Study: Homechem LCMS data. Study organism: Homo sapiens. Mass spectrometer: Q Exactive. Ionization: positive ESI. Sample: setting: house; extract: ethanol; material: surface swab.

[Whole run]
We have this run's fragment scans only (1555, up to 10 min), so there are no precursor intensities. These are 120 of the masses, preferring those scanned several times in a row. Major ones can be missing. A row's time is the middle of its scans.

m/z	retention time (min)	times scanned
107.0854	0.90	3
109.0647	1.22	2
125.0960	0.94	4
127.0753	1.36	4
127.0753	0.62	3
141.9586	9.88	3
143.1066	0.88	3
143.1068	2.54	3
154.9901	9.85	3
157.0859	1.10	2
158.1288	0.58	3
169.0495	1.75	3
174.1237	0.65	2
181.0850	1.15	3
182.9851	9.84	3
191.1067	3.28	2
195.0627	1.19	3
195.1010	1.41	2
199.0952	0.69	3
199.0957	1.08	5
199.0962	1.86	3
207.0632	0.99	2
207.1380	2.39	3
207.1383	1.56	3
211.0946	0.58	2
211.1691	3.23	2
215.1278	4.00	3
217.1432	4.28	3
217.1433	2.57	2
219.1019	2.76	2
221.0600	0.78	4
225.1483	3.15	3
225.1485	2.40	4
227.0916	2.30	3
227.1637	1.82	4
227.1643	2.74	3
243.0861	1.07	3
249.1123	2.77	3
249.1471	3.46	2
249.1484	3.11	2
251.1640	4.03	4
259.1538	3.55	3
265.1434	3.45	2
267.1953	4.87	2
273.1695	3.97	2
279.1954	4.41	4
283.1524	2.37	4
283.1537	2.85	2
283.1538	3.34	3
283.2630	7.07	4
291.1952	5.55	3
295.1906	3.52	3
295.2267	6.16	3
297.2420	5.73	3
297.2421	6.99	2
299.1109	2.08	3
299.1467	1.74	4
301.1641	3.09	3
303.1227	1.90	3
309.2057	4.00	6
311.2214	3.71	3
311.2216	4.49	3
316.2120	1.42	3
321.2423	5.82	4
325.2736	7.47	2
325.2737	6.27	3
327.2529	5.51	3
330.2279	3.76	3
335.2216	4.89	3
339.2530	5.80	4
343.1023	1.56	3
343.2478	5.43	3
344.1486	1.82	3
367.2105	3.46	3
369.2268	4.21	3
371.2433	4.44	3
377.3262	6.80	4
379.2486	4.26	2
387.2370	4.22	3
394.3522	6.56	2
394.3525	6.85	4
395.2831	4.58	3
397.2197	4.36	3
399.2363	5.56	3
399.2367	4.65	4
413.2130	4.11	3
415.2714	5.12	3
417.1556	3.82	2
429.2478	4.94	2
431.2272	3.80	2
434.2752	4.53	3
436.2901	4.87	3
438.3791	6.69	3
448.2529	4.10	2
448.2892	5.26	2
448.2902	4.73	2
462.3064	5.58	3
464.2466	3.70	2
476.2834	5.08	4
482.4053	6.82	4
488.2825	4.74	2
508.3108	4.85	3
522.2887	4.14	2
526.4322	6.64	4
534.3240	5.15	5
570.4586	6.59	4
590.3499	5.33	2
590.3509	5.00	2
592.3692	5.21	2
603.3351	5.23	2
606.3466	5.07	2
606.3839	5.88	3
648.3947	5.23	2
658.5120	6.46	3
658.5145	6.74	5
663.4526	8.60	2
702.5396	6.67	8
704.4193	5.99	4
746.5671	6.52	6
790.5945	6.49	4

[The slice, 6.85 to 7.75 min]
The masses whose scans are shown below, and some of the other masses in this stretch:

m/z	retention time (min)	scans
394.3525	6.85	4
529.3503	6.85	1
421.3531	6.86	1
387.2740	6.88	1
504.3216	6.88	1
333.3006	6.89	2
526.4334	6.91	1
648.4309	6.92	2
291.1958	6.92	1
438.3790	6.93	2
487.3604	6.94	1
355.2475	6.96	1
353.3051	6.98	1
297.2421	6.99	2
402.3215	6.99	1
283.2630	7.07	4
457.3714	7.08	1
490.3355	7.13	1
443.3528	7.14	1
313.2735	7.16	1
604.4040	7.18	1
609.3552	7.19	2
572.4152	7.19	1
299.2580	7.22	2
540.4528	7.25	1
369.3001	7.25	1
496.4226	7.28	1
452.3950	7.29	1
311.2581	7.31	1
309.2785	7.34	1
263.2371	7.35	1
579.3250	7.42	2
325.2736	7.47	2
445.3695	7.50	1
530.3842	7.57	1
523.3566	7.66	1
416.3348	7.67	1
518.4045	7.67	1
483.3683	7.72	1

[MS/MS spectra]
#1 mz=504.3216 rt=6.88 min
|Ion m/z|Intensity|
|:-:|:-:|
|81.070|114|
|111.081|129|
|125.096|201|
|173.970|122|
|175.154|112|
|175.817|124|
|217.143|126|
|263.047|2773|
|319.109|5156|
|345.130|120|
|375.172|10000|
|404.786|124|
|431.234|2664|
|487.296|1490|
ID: Tentatively CC(C)(C)c1cc2c(c(C(C)(C)C)c1)OP(=O)(O)Oc1c(cc(C(C)(C)C)cc1C(C)(C)C)C2 (C29H43O4P, [M+NH4]+). Confidence 0.63.
Fragment ions: 487.296 C29H44O4P+; 431.234 C25H36O4P+; 375.172 C21H28O4P+; 319.109 C17H20O4P+; 263.047 C13H12O4P+
Structure candidates for C29H43O4P [M+NH4]+, most likely first: CC(C)(C)c1cc2c(c(C(C)(C)C)c1)OP(=O)(O)Oc1c(cc(C(C)(C)C)cc1C(C)(C)C)C2: 63%; other: 37%

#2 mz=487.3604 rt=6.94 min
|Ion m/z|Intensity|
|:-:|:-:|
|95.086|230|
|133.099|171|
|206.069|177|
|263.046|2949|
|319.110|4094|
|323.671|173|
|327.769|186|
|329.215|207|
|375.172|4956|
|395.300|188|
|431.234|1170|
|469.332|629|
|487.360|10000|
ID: Ion formula C25H52NaO7+; adduct and structure open. This ion alone may not settle the call.

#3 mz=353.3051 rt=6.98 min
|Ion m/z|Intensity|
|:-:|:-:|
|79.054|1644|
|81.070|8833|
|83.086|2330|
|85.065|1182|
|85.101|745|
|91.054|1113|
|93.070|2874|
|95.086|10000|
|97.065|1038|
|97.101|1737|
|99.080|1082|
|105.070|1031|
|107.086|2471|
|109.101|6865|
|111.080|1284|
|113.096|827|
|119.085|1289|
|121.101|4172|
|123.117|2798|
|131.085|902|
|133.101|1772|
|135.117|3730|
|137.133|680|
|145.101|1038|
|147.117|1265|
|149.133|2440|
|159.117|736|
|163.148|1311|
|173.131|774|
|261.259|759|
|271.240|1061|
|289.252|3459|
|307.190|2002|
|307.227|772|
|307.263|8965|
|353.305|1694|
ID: A weak lead: FA 20:2;O ethyl ester, C22H40O3, [M+H]+. Confidence 0.75.
Fragment ions: 353.305 C22H41O3+ precursor; 307.263 C20H35O2+; 289.252 C20H33O+; 163.148 C12H19+; 159.117 C12H15+; 149.133 C11H17+; 147.117 C11H15+; 145.101 C11H13+; 137.133 C10H17+; 135.117 C10H15+; 131.085 C10H11+; 123.117 C9H15+; 119.085 C9H11+; 113.096 C7H13O+; 111.080 C7H11O+; 109.101 C8H13+; 107.086 C8H11+; 105.070 C8H9+; 99.080 C6H11O+; 97.101 C7H13+; 97.065 C6H9O+; 95.086 C7H11+; 93.070 C7H9+; 91.054 C7H7+; 85.101 C6H13+; 85.065 C5H9O+; 83.086 C6H11+; 81.070 C6H9+; 79.054 C6H7+

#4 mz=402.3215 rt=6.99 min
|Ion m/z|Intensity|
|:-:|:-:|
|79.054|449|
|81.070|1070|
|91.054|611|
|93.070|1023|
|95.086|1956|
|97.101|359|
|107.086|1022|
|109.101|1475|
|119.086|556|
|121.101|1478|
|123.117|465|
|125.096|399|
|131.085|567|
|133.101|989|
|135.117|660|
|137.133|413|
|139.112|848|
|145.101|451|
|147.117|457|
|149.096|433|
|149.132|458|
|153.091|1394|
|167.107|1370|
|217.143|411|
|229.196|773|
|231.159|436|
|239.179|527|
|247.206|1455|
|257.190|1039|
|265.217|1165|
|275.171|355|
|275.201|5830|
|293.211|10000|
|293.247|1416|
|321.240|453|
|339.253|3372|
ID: Ion C22H44NO5+, likely [M+NH4]+ of C22H40O5; structure open. Some main peaks are unassigned, so the spectrum may be mixed.

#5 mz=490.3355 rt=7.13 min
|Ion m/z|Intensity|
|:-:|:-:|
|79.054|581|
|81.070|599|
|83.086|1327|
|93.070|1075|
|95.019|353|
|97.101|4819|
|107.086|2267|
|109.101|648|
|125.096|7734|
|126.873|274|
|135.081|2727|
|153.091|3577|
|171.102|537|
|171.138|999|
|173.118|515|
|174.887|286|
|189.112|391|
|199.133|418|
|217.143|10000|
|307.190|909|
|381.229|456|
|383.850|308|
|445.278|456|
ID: Small ions: 173.118 C9H17O3+, 171.138 C10H19O2+, 171.102 C9H15O3+, 109.101 C8H13+, 107.086 C8H11+, 97.101 C7H13+, 93.070 C7H9+, 83.086 C6H11+, 81.070 C6H9+, 79.054 C6H7+. Formula candidates: C25H48NO8+ 0.25. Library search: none.

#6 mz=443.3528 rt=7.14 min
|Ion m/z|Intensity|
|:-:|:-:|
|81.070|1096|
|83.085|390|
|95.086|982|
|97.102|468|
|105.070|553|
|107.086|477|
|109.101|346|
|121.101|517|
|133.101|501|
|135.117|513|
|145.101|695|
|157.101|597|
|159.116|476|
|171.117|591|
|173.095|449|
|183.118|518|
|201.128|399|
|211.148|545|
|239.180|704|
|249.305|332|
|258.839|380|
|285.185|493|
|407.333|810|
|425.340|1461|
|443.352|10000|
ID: Tentative composition C29H47O3+. Confidence 0.90. Likely class: Steroids and steroid derivatives.
Fragment ions: 443.352 C29H47O3+ precursor; 285.185 C19H25O2+; 239.180 C18H23+; 211.148 C16H19+; 201.128 C14H17O+; 171.117 C13H15+; 159.116 C12H15+; 157.101 C12H13+; 145.101 C11H13+; 135.117 C10H15+; 109.101 C8H13+; 107.086 C8H11+; 105.070 C8H9+; 97.102 C7H13+; 95.086 C7H11+; 83.085 C6H11+; 81.070 C6H9+
Structure candidates for C29H46O3 [M+H]+, most likely first: C=C1C(=CC=C2CCCC3(C)C2CCC3C(C)C=CCCCC(C)(C)O)CC(O)CC1O: 17%; CC(CCCC(C)(C)O)C1CCC2C(=CC=C3CC(O)C4=CCCOC4C3)CCCC21C: 14%; C=C1C(=CC=C2CCCC3(C)C2CCC3C(C)CCCC(C)(C)O)CC(O)C2(CC2)C1O: 13%; C=C1C(=CC=C2CCCC3(C)C2CCC3C(C)C=CCC(O)(CC)CC)CC(O)CC1O: 7%; other: 49%

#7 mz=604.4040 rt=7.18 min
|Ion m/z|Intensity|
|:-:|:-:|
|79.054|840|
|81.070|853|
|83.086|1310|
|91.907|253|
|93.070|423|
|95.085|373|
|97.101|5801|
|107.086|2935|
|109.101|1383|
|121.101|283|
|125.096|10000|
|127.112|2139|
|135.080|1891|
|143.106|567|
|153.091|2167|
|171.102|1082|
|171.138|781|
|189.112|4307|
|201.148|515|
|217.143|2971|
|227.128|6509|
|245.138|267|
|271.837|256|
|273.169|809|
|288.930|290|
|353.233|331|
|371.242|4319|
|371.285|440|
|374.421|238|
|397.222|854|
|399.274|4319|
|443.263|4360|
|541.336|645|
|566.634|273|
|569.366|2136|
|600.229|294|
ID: Ion C31H58NO10+, likely [M+NH4]+ of C31H54O10; structure open. Confidence 0.81.
Fragment ions: 541.336 C29H49O9+; 443.263 C23H39O8+; 399.274 C22H39O6+; 371.242 C20H35O6+; 273.169 C14H25O5+; 227.128 C12H19O4+; 217.143 C11H21O4+; 201.148 C11H21O3+; 189.112 C9H17O4+; 171.138 C10H19O2+; 171.102 C9H15O3+; 153.091 C9H13O2+; 143.106 C8H15O2+; 127.112 C8H15O+; 109.101 C8H13+; 107.086 C8H11+; 97.101 C7H13+; 93.070 C7H9+; 83.086 C6H11+; 81.070 C6H9+; 79.054 C6H7+

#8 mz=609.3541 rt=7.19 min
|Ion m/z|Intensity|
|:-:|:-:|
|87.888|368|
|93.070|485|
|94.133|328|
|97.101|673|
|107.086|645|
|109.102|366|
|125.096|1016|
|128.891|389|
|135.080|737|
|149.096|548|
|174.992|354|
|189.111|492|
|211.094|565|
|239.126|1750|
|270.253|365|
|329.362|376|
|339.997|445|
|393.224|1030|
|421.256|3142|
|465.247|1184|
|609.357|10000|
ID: Small ions: 149.096 C10H13O+, 109.102 C8H13+, 107.086 C8H11+, 97.101 C7H13+, 93.070 C7H9+. Formula: undetermined. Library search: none.

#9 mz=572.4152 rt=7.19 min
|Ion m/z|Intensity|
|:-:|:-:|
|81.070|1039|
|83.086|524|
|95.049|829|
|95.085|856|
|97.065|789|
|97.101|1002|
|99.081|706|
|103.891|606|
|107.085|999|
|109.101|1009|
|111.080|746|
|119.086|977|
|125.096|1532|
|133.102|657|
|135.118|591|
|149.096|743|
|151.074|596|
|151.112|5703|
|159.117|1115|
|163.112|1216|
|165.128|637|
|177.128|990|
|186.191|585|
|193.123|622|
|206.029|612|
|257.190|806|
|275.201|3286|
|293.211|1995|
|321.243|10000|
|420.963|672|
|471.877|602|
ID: Ion C31H58NO8+, likely [M+NH4]+ of C31H54O8; structure open. Confidence 0.76.
Fragment ions: 321.243 C20H33O3+; 293.211 C18H29O3+; 275.201 C18H27O2+; 257.190 C18H25O+; 206.029 C6H8NO7+; 193.123 C12H17O2+; 177.128 C12H17O+; 165.128 C11H17O+; 163.112 C11H15O+; 159.117 C12H15+; 151.112 C10H15O+; 151.074 C9H11O2+; 149.096 C10H13O+; 135.118 C10H15+; 119.086 C9H11+; 111.080 C7H11O+; 109.101 C8H13+; 107.085 C8H11+; 99.081 C6H11O+; 97.101 C7H13+; 97.065 C6H9O+; 95.085 C7H11+; 95.049 C6H7O+; 83.086 C6H11+; 81.070 C6H9+

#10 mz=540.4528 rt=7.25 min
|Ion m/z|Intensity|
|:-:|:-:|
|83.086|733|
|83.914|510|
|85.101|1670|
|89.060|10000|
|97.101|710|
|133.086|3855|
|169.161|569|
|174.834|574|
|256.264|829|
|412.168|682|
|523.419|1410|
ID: Small ions: 97.101 C7H13+, 89.060 C4H9O2+, 85.101 C6H13+, 83.086 C6H11+. Often a marker: 89.060 (polyethylene glycol unit); isomers are possible. Formula: undetermined. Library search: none.

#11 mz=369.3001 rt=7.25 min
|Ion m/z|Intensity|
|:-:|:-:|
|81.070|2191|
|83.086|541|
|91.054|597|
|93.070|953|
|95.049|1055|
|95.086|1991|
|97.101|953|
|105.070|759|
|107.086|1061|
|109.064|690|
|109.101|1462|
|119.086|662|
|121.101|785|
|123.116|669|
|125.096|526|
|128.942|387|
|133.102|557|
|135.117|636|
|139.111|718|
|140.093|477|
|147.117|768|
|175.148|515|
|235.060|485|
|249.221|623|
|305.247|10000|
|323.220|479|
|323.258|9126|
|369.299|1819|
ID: Ion formula C22H41O4+; adduct and structure open. Confidence 0.97.
Fragment ions: 369.299 C22H41O4+ precursor; 323.258 C20H35O3+; 305.247 C20H33O2+; 249.221 C17H29O+; 175.148 C13H19+; 147.117 C11H15+; 139.111 C9H15O+; 135.117 C10H15+; 123.116 C9H15+; 119.086 C9H11+; 109.101 C8H13+; 109.064 C7H9O+; 107.086 C8H11+; 105.070 C8H9+; 97.101 C7H13+; 95.086 C7H11+; 95.049 C6H7O+; 93.070 C7H9+; 91.054 C7H7+; 83.086 C6H11+; 81.070 C6H9+

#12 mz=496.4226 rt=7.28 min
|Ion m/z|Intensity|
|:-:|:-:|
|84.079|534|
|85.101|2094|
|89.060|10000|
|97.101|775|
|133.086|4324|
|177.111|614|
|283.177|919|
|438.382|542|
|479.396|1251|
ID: Tentatively 3,6,9,12,15,18-Hexaoxadotriacontan-1-ol, CCCCCCCCCCCCCCOCCOCCOCCOCCOCCOCCO or a related isomer (C26H54O7, [M+NH4]+). Confidence 0.58. Likely class: Organooxygen compounds.
Fragment ions: 97.101 C7H13+; 85.101 C6H13+

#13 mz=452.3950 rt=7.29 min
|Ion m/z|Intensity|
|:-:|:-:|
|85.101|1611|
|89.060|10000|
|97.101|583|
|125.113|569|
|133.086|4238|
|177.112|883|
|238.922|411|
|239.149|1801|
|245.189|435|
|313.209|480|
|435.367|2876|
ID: Likely CCCCCCCCCCCCCCOCCOCCOCCOCCOCCO or a close isomer (C24H50O6, [M+NH4]+). Confidence 0.72. Likely class: Organooxygen compounds.
Fragment ions: 435.367 C24H51O6+; 245.189 C17H25O+; 239.149 C10H23O6+; 97.101 C7H13+; 85.101 C6H13+

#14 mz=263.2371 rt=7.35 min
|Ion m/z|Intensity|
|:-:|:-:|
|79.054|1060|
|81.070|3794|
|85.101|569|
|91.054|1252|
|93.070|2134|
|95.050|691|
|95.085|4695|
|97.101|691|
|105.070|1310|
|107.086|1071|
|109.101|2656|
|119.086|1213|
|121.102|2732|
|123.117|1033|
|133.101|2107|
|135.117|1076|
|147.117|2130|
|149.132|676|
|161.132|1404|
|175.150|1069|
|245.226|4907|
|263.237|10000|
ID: Ion formula C18H31O+; adduct and structure open. Confidence 1.00. Likely class: Fatty Acyls.
Fragment ions: 263.237 C18H31O+ precursor; 245.226 C18H29+; 161.132 C12H17+; 149.132 C11H17+; 147.117 C11H15+; 135.117 C10H15+; 123.117 C9H15+; 119.086 C9H11+; 109.101 C8H13+; 107.086 C8H11+; 105.070 C8H9+; 97.101 C7H13+; 95.085 C7H11+; 95.050 C6H7O+; 93.070 C7H9+; 91.054 C7H7+; 85.101 C6H13+; 81.070 C6H9+; 79.054 C6H7+

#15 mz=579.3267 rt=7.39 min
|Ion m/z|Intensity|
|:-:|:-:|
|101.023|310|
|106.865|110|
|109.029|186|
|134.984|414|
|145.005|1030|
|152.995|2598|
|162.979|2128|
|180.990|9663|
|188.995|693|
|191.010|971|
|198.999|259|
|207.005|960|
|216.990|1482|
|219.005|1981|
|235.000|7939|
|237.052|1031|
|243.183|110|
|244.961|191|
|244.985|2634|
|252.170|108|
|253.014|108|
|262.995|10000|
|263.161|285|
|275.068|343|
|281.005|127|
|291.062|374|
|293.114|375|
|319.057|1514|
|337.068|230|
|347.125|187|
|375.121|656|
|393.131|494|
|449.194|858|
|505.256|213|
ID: Tentative composition C28H52O10P+. Confidence 0.67.
Fragment ions: 449.194 C20H34O9P+; 393.131 C16H26O9P+; 262.995 C8H8O8P+; 244.985 C8H6O7P+; 237.052 C8H14O6P+; 235.000 C7H8O7P+; 219.005 C7H8O6P+; 216.990 C7H6O6P+; 207.005 C6H8O6P+; 191.010 C6H8O5P+; 188.995 C6H6O5P+; 180.990 C4H6O6P+; 162.979 C4H4O5P+; 152.995 C3H6O5P+; 145.005 C5H6O3P+; 134.984 C3H4O4P+

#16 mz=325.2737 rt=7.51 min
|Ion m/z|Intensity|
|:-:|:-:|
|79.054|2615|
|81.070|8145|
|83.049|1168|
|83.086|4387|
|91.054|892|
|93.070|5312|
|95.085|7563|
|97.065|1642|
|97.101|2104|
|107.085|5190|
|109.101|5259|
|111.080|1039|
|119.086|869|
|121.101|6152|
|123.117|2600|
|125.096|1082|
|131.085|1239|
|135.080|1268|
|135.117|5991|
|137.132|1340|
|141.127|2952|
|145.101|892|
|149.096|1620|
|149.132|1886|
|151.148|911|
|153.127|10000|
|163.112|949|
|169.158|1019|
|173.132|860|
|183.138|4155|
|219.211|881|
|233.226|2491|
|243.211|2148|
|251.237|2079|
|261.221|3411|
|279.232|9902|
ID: Ion C20H37O3+, likely [M+H]+ of C20H36O3; structure open. Confidence 0.99. Likely class: Fatty Acyls.
Fragment ions: 279.232 C18H31O2+; 261.221 C18H29O+; 251.237 C17H31O+; 243.211 C18H27+; 233.226 C17H29+; 219.211 C16H27+; 183.138 C11H19O2+; 173.132 C13H17+; 169.158 C11H21O+; 163.112 C11H15O+; 153.127 C10H17O+; 151.148 C11H19+; 149.132 C11H17+; 149.096 C10H13O+; 145.101 C11H13+; 141.127 C9H17O+; 137.132 C10H17+; 135.117 C10H15+; 131.085 C10H11+; 123.117 C9H15+; 119.086 C9H11+; 111.080 C7H11O+; 109.101 C8H13+; 107.085 C8H11+; 97.101 C7H13+; 97.065 C6H9O+; 95.085 C7H11+; 93.070 C7H9+; 91.054 C7H7+; 83.086 C6H11+; 83.049 C5H7O+; 81.070 C6H9+; 79.054 C6H7+

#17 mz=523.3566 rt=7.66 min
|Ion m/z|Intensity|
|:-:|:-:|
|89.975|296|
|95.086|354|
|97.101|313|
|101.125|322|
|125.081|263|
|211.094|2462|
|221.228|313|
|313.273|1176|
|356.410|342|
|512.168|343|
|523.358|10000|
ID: Small ions: 97.101 C7H13+, 95.086 C7H11+. Formula: undetermined. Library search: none.

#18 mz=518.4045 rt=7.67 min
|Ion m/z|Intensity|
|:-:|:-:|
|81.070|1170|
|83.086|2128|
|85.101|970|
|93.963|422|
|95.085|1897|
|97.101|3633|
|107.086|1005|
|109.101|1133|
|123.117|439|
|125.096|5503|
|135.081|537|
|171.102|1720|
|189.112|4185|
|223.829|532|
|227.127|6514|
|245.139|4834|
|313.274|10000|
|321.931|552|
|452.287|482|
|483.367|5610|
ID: Tentative composition C28H56NO7+.
Fragment ions: 483.367 C28H51O6+; 313.274 C19H37O3+; 245.139 C12H21O5+; 227.127 C12H19O4+; 189.112 C9H17O4+; 171.102 C9H15O3+; 123.117 C9H15+; 109.101 C8H13+; 107.086 C8H11+; 97.101 C7H13+; 95.085 C7H11+; 85.101 C6H13+; 83.086 C6H11+; 81.070 C6H9+

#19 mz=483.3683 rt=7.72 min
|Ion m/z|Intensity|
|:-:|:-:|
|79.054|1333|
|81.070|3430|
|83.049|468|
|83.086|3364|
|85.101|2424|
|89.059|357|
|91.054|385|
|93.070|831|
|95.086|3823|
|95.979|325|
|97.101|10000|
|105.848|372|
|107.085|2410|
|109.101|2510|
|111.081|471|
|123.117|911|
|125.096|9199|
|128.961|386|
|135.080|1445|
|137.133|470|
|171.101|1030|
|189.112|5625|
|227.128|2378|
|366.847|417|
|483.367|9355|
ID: Formula candidates: C28H51O6+ 0.90. Top candidate: [M+H]+ of C28H50O6. If C28H51O6+: fragments: 227.128 C12H19O4+, 189.112 C9H17O4+, 171.101 C9H15O3+, 137.133 C10H17+, 123.117 C9H15+, 111.081 C7H11O+, 109.101 C8H13+, 107.085 C8H11+, 97.101 C7H13+, 95.086 C7H11+, 93.070 C7H9+, 85.101 C6H13+, 83.086 C6H11+, 83.049 C5H7O+, 81.070 C6H9+, 79.054 C6H7+. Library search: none.

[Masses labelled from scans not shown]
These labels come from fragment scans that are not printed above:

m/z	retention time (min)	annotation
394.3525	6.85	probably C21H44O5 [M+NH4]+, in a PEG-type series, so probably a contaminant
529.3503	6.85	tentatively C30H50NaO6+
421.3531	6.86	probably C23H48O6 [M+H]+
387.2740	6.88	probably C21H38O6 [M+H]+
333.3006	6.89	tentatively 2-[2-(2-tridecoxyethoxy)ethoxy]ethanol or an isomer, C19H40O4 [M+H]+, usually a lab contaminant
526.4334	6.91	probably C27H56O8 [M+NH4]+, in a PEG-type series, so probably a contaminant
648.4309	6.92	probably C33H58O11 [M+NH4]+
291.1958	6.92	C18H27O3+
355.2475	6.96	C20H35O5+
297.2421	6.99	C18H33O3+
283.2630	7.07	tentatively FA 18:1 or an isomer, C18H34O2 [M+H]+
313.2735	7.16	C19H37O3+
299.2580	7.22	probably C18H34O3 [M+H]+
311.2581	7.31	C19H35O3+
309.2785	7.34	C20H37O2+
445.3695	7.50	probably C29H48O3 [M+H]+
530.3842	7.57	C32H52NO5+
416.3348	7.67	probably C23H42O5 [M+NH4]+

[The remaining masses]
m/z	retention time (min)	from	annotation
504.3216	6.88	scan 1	tentatively CC(C)(C)c1cc2c(c(C(C)(C)C)c1)OP(=O)(O)Oc1c(cc(C(C)(C)C)cc1C(C)(C)C)C2, C29H43O4P [M+NH4]+, usually a lab contaminant
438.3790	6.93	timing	probably [M+NH4]+ of the molecule that gives 421.3531 (C23H48O6)
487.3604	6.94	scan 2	probably C25H52NaO7+
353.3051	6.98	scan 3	tentatively FA 20:2;O ethyl ester, C22H40O3 [M+H]+
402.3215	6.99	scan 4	probably C22H40O5 [M+NH4]+ (the spectrum may be mixed)
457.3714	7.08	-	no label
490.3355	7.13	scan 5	no label
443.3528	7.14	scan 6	tentatively C29H47O3+
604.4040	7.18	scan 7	probably C31H54O10 [M+NH4]+
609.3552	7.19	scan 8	no label
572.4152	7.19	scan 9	probably C31H54O8 [M+NH4]+
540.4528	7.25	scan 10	no label
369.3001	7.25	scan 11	C22H41O4+
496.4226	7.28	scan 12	tentatively 3,6,9,12,15,18-Hexaoxadotriacontan-1-ol or an isomer, C26H54O7 [M+NH4]+, usually a lab contaminant
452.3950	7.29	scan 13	likely CCCCCCCCCCCCCCOCCOCCOCCOCCOCCO or an isomer, C24H50O6 [M+NH4]+, usually a lab contaminant
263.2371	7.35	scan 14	C18H31O+
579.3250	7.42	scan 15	tentatively C28H52O10P+
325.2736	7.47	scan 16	probably C20H36O3 [M+H]+
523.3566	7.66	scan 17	no label
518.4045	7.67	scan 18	tentatively C28H56NO7+
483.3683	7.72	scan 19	no label

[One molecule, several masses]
- At 6.86 min, 2 masses probably come from one molecule, C23H48O6: 421.3531 [M+H]+ and 438.3790 [M+NH4]+.